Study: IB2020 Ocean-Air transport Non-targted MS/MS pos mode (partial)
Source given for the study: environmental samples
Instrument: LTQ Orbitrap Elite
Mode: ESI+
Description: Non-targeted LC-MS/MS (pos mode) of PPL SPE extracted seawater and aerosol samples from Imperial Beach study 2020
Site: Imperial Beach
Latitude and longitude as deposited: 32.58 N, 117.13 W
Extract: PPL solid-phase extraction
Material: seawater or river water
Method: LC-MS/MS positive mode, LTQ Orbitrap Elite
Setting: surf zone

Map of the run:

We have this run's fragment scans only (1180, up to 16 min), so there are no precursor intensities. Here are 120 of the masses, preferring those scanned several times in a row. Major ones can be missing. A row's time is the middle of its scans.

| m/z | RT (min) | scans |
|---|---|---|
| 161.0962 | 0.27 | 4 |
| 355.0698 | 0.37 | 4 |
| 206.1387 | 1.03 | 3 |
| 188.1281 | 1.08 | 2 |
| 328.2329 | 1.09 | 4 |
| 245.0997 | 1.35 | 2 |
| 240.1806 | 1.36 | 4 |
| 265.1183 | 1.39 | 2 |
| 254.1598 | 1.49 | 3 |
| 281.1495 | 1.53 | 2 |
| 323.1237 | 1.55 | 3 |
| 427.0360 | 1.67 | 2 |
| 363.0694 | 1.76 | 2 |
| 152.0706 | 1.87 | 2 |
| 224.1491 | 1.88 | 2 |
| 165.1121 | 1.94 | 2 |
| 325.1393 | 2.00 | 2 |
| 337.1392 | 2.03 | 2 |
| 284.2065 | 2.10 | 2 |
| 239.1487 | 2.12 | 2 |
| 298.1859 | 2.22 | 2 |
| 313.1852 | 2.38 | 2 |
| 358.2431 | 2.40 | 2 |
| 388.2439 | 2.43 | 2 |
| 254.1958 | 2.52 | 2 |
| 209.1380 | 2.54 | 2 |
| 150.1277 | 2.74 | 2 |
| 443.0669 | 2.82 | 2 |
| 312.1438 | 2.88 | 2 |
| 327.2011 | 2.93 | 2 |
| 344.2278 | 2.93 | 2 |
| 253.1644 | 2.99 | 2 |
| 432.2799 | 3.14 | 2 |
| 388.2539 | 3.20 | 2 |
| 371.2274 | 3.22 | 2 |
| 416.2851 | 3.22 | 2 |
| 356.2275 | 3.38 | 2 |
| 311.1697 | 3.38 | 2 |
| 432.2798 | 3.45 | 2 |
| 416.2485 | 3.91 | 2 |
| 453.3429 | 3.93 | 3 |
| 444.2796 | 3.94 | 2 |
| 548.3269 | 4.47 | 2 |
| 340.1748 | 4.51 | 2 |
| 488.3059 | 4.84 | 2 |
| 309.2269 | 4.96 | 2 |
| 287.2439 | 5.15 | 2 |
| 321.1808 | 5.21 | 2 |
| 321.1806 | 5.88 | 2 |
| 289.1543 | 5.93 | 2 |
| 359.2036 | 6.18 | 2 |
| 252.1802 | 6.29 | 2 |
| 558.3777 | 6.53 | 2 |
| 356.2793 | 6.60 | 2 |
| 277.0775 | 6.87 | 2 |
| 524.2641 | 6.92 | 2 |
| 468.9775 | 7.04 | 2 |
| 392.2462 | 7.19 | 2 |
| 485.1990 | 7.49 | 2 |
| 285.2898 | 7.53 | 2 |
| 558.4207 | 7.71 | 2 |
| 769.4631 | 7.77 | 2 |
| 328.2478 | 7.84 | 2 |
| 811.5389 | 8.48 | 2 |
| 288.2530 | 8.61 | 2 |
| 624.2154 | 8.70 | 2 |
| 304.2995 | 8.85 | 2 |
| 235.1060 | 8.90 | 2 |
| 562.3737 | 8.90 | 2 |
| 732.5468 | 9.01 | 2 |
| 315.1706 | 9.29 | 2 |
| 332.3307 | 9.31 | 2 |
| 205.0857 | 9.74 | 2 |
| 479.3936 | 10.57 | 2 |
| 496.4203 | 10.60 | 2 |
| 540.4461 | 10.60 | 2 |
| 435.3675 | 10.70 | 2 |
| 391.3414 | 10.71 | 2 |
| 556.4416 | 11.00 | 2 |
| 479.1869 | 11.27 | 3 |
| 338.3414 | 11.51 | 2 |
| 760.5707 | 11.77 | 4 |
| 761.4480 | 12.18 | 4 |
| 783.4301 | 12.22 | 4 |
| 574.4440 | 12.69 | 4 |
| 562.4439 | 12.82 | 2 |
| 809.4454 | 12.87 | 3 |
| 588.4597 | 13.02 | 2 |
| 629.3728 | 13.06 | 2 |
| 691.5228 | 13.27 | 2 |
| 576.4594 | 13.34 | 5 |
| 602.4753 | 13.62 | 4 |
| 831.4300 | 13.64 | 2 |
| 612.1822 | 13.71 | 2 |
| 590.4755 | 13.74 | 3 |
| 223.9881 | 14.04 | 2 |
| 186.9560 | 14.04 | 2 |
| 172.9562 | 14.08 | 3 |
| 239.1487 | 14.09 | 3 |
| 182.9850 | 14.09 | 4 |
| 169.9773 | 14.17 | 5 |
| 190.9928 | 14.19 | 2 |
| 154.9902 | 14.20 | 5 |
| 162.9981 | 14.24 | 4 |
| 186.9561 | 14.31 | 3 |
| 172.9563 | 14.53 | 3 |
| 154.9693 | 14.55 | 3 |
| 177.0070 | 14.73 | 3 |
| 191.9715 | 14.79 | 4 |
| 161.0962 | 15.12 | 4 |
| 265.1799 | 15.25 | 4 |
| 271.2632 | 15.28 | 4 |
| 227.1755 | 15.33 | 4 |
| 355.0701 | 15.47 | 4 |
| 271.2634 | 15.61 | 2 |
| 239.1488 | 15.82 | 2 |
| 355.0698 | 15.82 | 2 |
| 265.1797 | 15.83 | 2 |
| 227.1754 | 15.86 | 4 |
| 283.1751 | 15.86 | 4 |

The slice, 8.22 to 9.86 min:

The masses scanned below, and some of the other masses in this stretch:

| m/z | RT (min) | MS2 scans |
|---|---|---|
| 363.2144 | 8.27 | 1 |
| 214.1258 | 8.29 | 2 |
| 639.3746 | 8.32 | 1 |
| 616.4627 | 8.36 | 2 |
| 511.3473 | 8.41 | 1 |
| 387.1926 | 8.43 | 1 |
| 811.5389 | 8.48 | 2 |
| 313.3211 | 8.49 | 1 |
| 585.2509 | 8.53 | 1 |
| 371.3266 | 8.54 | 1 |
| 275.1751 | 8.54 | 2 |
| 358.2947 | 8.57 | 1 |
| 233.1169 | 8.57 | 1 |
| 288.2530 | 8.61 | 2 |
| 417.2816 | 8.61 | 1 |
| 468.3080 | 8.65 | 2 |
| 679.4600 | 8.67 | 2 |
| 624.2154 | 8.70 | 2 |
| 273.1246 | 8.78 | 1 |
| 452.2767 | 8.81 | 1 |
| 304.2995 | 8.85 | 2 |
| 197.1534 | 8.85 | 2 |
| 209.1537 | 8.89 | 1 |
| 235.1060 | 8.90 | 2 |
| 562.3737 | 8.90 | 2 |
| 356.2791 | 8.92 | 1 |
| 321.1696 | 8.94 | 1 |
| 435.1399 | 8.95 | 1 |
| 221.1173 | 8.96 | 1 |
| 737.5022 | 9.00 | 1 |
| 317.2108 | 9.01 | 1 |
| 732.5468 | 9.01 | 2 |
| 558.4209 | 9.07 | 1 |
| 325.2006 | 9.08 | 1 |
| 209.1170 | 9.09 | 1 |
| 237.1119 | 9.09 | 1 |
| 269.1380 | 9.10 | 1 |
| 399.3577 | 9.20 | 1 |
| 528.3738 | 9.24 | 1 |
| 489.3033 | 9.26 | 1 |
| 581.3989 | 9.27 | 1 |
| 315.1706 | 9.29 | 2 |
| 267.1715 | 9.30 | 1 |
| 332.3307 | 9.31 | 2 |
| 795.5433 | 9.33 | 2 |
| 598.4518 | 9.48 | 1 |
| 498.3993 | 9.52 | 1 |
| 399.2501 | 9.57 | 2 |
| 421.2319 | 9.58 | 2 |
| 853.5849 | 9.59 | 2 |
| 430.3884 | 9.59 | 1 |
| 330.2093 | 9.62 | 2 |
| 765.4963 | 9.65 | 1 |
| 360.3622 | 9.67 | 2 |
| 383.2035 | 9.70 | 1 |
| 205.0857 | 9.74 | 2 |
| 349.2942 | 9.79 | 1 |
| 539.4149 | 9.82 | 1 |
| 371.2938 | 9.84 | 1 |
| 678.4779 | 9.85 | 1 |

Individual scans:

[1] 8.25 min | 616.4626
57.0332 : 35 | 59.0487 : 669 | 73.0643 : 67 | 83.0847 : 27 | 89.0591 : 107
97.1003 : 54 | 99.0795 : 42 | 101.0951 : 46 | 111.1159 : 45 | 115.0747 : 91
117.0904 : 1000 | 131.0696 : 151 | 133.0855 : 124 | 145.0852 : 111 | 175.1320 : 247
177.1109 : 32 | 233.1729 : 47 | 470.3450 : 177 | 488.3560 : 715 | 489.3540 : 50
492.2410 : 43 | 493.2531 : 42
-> [M+NH4]+ of C30H62O11, probably PPG (10), CC(O)COC(C)COC(C)COC(C)COC(C)COC(C)COC(C)COC(C)COC(C)COC(C)CO. Likely class: Organooxygen compounds.
Structure candidates for C30H62O11 [M+NH4]+, most likely first: 85% PPG (10), CC(O)COC(C)COC(C)COC(C)COC(C)COC(C)COC(C)COC(C)COC(C)COC(C)CO; 4% CC(O)COC(C)COC(C)COC(C)COC(C)COCC(C)OCC(C)OCC(C)OCC(C)OCC(C)O; 11% something else
Peak formulas, by exact mass: m/z 233.1729 C12H25O4+; m/z 175.1320 C9H19O3+; m/z 145.0852 C7H13O3+; m/z 133.0855 C6H13O3+; m/z 131.0696 C6H11O3+; m/z 117.0904 C6H13O2+; m/z 115.0747 C6H11O2+; m/z 111.1159 C8H15+; m/z 101.0951 C6H13O+; m/z 99.0795 C6H11O+; m/z 97.1003 C7H13+; m/z 89.0591 C4H9O2+ (*COC(C)CO); m/z 73.0643 C4H9O+; m/z 59.0487 C3H7O+

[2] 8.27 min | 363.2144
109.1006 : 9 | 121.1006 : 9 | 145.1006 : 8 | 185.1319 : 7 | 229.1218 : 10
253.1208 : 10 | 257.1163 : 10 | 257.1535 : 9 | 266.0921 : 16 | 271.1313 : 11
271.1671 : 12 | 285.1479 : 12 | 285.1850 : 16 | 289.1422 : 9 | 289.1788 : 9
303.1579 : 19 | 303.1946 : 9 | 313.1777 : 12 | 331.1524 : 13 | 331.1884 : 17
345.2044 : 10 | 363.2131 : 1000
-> Best ion formula, uncertain: C19H32NaO5+. This scan alone may not settle the call.

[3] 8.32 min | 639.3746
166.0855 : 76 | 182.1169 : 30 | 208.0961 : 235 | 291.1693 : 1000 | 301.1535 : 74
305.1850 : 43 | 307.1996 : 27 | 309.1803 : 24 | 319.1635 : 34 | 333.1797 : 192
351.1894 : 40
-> Low-mass fragments fit 166.0855 C9H12NO2+. Tentative formulas, best first: C35H51N4O7+ 0.30. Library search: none.

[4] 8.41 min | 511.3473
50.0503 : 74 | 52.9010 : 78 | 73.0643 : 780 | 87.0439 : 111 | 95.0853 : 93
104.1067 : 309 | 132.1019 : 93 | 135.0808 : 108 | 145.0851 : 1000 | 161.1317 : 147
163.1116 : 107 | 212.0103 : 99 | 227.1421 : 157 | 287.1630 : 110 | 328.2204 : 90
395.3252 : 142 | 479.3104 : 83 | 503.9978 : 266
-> Best ion formula, uncertain: C25H51O10+. Another ion of the same compound would help confirm this.
Peak formulas, by exact mass: m/z 227.1421 C16H19O+; m/z 163.1116 C11H15O+; m/z 161.1317 C12H17+; m/z 145.0851 C7H13O3+; m/z 135.0808 C9H11O+; m/z 95.0853 C7H11+; m/z 87.0439 C4H7O2+; m/z 73.0643 C4H9O+

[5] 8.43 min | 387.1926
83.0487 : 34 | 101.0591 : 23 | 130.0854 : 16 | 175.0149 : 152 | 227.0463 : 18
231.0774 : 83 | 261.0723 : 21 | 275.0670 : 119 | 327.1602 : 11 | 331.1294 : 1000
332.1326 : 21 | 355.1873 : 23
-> Mass differences fit C4H8 to 331.1294. Tentative formulas, best first: C19H32O6P+ 0.63; C24H28NaO3+ 0.12. The first would be C19H31O6P as [M+H]+. Under C19H32O6P+: peaks explained: 331.1294 C15H24O6P+, 275.0670 C11H16O6P+, 231.0774 C10H16O4P+, 175.0149 C6H8O4P+. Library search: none.

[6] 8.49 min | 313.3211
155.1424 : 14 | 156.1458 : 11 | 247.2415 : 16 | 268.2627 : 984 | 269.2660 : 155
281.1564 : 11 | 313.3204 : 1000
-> C19H41N2O+; most likely C19H40N2O as [M+H]+. No structure assigned.
Structure candidates for C19H40N2O [M+H]+, most likely first: 42% N-[3-(dimethylamino)propyl]tetradecanamide, CCCCCCCCCCCCCC(=O)NCCCN(C)C; 10% N-[2-(dimethylamino)ethyl]pentadecanamide, CCCCCCCCCCCCCCC(=O)NCCN(C)C; 5% N-[2-(dimethylamino)ethyl]-N-methyltetradecanamide, CCCCCCCCCCCCCC(=O)N(C)CCN(C)C; 3% N-[3-(dimethylamino)propyl]-2-hexyloctanamide, CCCCCCC(CCCCCC)C(=O)NCCCN(C)C; 40% something else
Peak formulas, by exact mass: m/z 313.3204 C19H41N2O+ (precursor); m/z 268.2627 C17H34NO+

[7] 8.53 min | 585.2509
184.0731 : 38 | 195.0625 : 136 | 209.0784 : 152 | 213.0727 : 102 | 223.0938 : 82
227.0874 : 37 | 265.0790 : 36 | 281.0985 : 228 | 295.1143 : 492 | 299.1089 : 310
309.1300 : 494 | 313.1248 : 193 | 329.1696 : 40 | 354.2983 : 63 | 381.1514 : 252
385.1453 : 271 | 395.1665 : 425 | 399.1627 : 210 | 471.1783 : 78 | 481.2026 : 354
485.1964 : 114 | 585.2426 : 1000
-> No confident formula. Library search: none.

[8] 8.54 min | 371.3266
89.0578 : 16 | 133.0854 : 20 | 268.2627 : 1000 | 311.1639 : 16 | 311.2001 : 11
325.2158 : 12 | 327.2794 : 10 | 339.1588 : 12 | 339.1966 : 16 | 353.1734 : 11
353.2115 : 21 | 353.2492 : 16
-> The ion is C21H43N2O3+. This scan alone may not settle the call.
Peak formulas, by exact mass: m/z 268.2627 C17H34NO+

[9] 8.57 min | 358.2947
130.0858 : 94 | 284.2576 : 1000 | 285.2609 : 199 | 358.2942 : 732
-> Best ion formula, uncertain: C20H40NO4+.
Peak formulas, by exact mass: m/z 358.2942 C20H40NO4+ (precursor); m/z 284.2576 C17H34NO2+; m/z 130.0858 C6H12NO2+

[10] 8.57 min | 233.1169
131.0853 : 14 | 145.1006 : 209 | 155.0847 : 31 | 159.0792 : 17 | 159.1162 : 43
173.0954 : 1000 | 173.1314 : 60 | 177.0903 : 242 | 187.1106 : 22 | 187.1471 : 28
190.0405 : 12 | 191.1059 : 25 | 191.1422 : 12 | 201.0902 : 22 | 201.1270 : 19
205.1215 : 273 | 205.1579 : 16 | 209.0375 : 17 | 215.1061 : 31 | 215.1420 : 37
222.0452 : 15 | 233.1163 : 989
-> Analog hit: Ibuprofen carboxy acid | CC(Cc1ccc(C(C)C(=O)O)cc1)C(=O)O | [M+H-H2O]+ | delta +14.0157 | +CH2. (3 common, 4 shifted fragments) That gives C14H17O3+. Most simply one more CH2 (methylated form or homolog), position undetermined. The link is tentative.
Peak formulas, by exact mass: m/z 233.1163 C14H17O3+ (precursor); m/z 215.1061 C14H15O2+; m/z 205.1215 C13H17O2+; m/z 201.0902 C13H13O2+; m/z 191.1059 C12H15O2+; m/z 187.1106 C13H15O+; m/z 177.0903 C11H13O2+; m/z 173.0954 C12H13O+; m/z 159.1162 C12H15+; m/z 155.0847 C12H11+; m/z 145.1006 C11H13+; m/z 131.0853 C10H11+

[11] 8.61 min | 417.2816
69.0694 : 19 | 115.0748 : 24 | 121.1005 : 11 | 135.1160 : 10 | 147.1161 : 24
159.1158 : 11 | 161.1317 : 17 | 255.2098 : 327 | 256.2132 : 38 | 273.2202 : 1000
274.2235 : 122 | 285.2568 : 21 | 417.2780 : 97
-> C20H42NaO7+; most likely C20H42O7 as [M+Na]+. No structure assigned. Likely class: Organooxygen compounds. Another ion of the same compound would help confirm this.
Peak formulas, by exact mass: m/z 417.2780 C20H42NaO7+ (precursor); m/z 273.2202 C19H29O+

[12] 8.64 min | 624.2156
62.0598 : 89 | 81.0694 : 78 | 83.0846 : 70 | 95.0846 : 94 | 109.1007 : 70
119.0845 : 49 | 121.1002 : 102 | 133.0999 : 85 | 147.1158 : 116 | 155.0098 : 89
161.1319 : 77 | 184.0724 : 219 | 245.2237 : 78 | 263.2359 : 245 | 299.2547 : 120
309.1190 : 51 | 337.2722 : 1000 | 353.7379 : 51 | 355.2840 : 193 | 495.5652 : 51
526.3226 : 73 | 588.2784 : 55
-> Low-mass fragments fit 161.1319 C12H17+, 147.1158 C11H15+, 121.1002 C9H13+, 109.1007 C8H13+, 81.0694 C6H9+, 62.0598 C2H8NO+. No confident formula. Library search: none.

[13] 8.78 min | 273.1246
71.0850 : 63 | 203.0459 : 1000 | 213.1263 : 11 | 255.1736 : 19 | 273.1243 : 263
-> Best ion formula, uncertain: C15H22KO2+. Another ion of the same compound would help confirm this.
Peak formulas, by exact mass: m/z 273.1243 C15H22KO2+ (precursor); m/z 203.0459 C10H12KO2+; m/z 71.0850 C5H11+

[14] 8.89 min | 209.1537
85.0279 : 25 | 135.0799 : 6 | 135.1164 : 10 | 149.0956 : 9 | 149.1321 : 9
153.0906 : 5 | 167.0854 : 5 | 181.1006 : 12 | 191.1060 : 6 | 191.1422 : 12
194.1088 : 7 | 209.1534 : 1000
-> C13H21O2+; most likely C13H20O2 as [M+H]+. No structure assigned.
Peak formulas, by exact mass: m/z 209.1534 C13H21O2+ (precursor); m/z 191.1422 C13H19O+; m/z 153.0906 C9H13O2+; m/z 149.1321 C11H17+; m/z 149.0956 C10H13O+; m/z 135.1164 C10H15+; m/z 135.0799 C9H11O+; m/z 85.0279 C4H5O2+

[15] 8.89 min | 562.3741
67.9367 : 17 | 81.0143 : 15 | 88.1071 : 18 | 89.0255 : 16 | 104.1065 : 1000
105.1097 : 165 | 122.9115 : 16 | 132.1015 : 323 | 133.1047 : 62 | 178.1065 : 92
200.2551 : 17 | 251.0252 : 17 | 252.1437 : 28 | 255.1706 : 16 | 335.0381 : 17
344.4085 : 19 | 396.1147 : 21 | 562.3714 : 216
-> Likely LDGCC 22:6, CCC=CCC=CCC=CCC=CCC=CCC=CCCC(=O)OCC(O)COC(OCC[N+](C)(C)C)C(=O)[O-] or a close isomer (C32H51NO7, [M+H]+).
Peak formulas, by exact mass: m/z 562.3714 C32H52NO7+ (precursor); m/z 178.1065 C7H16NO4+; m/z 132.1015 C6H14NO2+; m/z 104.1065 C5H14NO+

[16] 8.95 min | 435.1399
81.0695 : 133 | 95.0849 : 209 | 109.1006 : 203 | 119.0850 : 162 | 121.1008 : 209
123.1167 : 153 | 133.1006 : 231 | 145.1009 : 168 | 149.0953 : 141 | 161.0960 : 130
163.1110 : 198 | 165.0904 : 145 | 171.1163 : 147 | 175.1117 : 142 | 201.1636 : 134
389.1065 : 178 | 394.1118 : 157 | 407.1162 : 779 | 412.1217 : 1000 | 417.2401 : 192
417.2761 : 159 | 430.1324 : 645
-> Low-mass fragments fit 171.1163 C13H15+, 165.0904 C10H13O2+, 163.1110 C11H15O+, 149.0953 C10H13O+, 145.1009 C11H13+, 133.1006 C10H13+, 123.1167 C9H15+, 121.1008 C9H13+, 119.0850 C9H11+, 109.1006 C8H13+, 95.0849 C7H11+, 81.0695 C6H9+. No confident formula. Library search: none.

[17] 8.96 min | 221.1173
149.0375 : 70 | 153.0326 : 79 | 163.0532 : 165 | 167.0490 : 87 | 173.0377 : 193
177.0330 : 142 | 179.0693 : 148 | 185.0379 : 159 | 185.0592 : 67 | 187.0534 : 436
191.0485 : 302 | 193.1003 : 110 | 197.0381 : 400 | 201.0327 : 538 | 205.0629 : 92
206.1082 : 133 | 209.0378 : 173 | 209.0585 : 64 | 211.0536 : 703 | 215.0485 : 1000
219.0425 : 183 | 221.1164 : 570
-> The ion is C13H17O3+. This scan alone may not settle the call.

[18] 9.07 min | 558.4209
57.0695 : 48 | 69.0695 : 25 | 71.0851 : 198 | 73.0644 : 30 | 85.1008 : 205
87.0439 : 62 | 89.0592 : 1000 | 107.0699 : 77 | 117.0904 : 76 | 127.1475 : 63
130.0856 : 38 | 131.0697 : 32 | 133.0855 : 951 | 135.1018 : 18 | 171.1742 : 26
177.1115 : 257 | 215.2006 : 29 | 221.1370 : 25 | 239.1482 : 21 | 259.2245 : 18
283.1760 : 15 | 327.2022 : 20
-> [M+NH4]+ of C27H56O10; best candidate, uncertain: CCCCCCCCCOCCOCCOCCOCCOCCOCCOCCOCCOCCO. Likely class: Organooxygen compounds.
Structure candidates for C27H56O10 [M+NH4]+, most likely first: 54% CCCCCCCCCOCCOCCOCCOCCOCCOCCOCCOCCOCCO; 46% something else
Peak formulas, by exact mass: m/z 177.1115 C8H17O4+; m/z 133.0855 C6H13O3+; m/z 127.1475 C9H19+; m/z 117.0904 C6H13O2+; m/z 107.0699 C4H11O3+; m/z 89.0592 C4H9O2+; m/z 87.0439 C4H7O2+; m/z 85.1008 C6H13+; m/z 71.0851 C5H11+; m/z 57.0695 C4H9+

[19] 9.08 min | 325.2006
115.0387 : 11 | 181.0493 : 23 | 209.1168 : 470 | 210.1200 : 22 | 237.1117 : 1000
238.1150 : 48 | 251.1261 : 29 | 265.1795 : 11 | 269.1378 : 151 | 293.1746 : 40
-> C18H29O5+; most likely C18H28O5 as [M+H]+. No structure assigned.
Peak formulas, by exact mass: m/z 269.1378 C14H21O5+; m/z 237.1117 C13H17O4+; m/z 209.1168 C12H17O3+

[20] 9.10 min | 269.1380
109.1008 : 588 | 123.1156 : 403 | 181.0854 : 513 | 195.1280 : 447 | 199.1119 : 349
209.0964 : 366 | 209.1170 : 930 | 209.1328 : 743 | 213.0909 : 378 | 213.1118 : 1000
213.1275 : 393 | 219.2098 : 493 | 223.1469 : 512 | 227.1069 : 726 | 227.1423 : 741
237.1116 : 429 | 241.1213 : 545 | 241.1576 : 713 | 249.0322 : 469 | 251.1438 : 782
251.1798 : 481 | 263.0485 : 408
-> Best ion formula, uncertain: C14H21O5+. This scan alone may not settle the call.

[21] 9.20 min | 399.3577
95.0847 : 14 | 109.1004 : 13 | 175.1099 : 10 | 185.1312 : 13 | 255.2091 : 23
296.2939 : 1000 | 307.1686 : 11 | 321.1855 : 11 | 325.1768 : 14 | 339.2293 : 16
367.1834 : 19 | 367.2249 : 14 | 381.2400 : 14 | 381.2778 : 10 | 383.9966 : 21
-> C23H47N2O3+; most likely C23H46N2O3 as [M+H]+. No structure assigned. Likely class: Carboxylic acids and derivatives. This scan alone may not settle the call.
Structure candidates for C23H46N2O3 [M+H]+, most likely first: 46% pendecamaine, CCCCCCCCCCCCCCCC(=O)NCCC[N+](C)(C)CC(=O)[O-]; 54% something else
Peak formulas, by exact mass: m/z 296.2939 C19H38NO+

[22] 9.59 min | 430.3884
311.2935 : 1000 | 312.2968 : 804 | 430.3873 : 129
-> The ion is C25H52NO4+.
Peak formulas, by exact mass: m/z 430.3873 C25H52NO4+ (precursor); m/z 311.2935 C20H39O2+

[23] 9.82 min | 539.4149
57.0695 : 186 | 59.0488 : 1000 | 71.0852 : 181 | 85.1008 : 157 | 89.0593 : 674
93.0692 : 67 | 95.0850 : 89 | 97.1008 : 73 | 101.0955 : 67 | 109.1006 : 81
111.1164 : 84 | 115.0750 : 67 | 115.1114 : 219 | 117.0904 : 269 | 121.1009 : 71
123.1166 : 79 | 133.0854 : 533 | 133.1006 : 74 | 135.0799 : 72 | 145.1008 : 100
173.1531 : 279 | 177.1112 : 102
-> C28H59O9+; most likely C28H58O9 as [M+H]+. No structure assigned. Likely class: Organooxygen compounds.
Peak formulas, by exact mass: m/z 177.1112 C8H17O4+; m/z 173.1531 C10H21O2+; m/z 145.1008 C11H13+; m/z 135.0799 C9H11O+; m/z 133.1006 C10H13+; m/z 133.0854 C6H13O3+; m/z 123.1166 C9H15+; m/z 121.1009 C9H13+; m/z 117.0904 C6H13O2+; m/z 115.1114 C7H15O+; m/z 115.0750 C6H11O2+; m/z 111.1164 C8H15+; m/z 109.1006 C8H13+; m/z 101.0955 C6H13O+; m/z 97.1008 C7H13+; m/z 95.0850 C7H11+; m/z 93.0692 C7H9+; m/z 89.0593 C4H9O2+; m/z 85.1008 C6H13+; m/z 71.0852 C5H11+; m/z 59.0488 C3H7O+; m/z 57.0695 C4H9+

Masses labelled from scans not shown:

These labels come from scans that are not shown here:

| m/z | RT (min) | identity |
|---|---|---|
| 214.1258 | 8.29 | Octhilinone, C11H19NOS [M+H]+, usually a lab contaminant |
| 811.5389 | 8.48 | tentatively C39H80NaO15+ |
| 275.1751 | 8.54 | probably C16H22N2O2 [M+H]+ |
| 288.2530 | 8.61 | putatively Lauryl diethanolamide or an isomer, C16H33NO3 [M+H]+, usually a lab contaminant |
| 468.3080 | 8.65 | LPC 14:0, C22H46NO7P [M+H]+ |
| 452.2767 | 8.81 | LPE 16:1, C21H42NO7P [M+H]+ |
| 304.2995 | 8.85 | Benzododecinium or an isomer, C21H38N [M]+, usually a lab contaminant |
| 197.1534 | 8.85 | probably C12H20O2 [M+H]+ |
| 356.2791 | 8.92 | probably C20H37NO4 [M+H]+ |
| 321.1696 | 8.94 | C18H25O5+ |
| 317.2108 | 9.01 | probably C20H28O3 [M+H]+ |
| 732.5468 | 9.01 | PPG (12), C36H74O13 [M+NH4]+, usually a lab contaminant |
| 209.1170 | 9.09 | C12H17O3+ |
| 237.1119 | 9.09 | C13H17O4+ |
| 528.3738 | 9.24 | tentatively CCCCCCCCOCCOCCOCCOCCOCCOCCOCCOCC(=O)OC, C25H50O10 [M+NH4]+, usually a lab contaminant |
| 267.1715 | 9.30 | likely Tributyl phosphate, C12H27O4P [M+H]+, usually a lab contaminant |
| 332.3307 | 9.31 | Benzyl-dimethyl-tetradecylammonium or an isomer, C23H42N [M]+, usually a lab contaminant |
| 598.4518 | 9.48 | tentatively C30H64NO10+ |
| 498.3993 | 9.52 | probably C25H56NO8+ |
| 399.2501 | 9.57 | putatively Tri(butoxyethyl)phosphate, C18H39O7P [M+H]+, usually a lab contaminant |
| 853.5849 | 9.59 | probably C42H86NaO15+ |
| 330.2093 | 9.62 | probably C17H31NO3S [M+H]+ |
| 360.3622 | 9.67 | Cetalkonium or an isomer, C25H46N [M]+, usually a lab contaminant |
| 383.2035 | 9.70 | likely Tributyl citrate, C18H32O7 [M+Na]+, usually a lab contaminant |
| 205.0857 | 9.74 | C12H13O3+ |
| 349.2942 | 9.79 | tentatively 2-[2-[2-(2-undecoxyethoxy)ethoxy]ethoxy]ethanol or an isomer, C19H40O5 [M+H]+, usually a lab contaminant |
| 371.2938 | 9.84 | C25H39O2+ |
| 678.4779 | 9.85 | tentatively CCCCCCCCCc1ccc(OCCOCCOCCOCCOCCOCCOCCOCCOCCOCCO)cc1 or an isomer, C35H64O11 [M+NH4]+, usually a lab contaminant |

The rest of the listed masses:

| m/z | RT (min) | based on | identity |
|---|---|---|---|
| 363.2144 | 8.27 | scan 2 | tentatively C19H32NaO5+ |
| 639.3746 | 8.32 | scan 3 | unknown |
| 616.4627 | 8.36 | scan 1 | likely PPG (10), C30H62O11 [M+NH4]+, usually a lab contaminant |
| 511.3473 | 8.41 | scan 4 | tentatively C25H51O10+ |
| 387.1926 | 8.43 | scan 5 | unknown |
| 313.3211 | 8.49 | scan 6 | probably C19H40N2O [M+H]+ |
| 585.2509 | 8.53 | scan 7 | unknown |
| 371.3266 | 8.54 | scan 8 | probably C21H43N2O3+ |
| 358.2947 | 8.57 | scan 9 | tentatively C20H40NO4+ |
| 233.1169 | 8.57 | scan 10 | C14H17O3+ |
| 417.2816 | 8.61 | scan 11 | probably C20H42O7 [M+Na]+ |
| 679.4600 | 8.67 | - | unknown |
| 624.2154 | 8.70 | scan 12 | unknown |
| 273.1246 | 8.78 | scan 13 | tentatively C15H22KO2+ |
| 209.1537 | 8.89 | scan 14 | probably C13H20O2 [M+H]+ |
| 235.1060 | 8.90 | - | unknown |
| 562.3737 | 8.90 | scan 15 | likely LDGCC 22:6 or an isomer, C32H51NO7 [M+H]+ |
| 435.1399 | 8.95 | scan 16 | unknown |
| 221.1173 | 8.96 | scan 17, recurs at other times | probably C13H17O3+ (perhaps background, or a peak's tail) |
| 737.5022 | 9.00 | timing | probably [M+Na]+ of the molecule that gives 732.5468 (PPG (12)), usually a lab contaminant |
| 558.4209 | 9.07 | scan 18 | tentatively CCCCCCCCCOCCOCCOCCOCCOCCOCCOCCOCCOCCO, C27H56O10 [M+NH4]+, usually a lab contaminant |
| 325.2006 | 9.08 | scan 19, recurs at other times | probably C18H28O5 [M+H]+ (perhaps background, or a peak's tail) |
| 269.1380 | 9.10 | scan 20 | tentatively C14H21O5+ |
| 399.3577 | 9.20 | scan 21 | probably C23H46N2O3 [M+H]+ |
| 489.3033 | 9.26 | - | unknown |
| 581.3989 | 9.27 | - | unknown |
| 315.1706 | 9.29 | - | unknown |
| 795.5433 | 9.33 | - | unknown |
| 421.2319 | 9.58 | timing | probably [M+Na]+ of the molecule that gives 399.2501 (putatively Tri(butoxyethyl)phosphate), usually a lab contaminant |
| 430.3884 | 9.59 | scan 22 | C25H52NO4+ |
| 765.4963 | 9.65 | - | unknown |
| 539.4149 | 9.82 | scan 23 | probably C28H58O9 [M+H]+ |

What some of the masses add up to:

- At 9.01 min, 2 masses probably come from one molecule, PPG (12) (C36H74O13), usually a lab contaminant: 732.5468 [M+NH4]+ and 737.5022 [M+Na]+.
- At 9.57 min, 2 masses probably come from one molecule, putatively Tri(butoxyethyl)phosphate (C18H39O7P), usually a lab contaminant: 399.2501 [M+H]+ and 421.2319 [M+Na]+.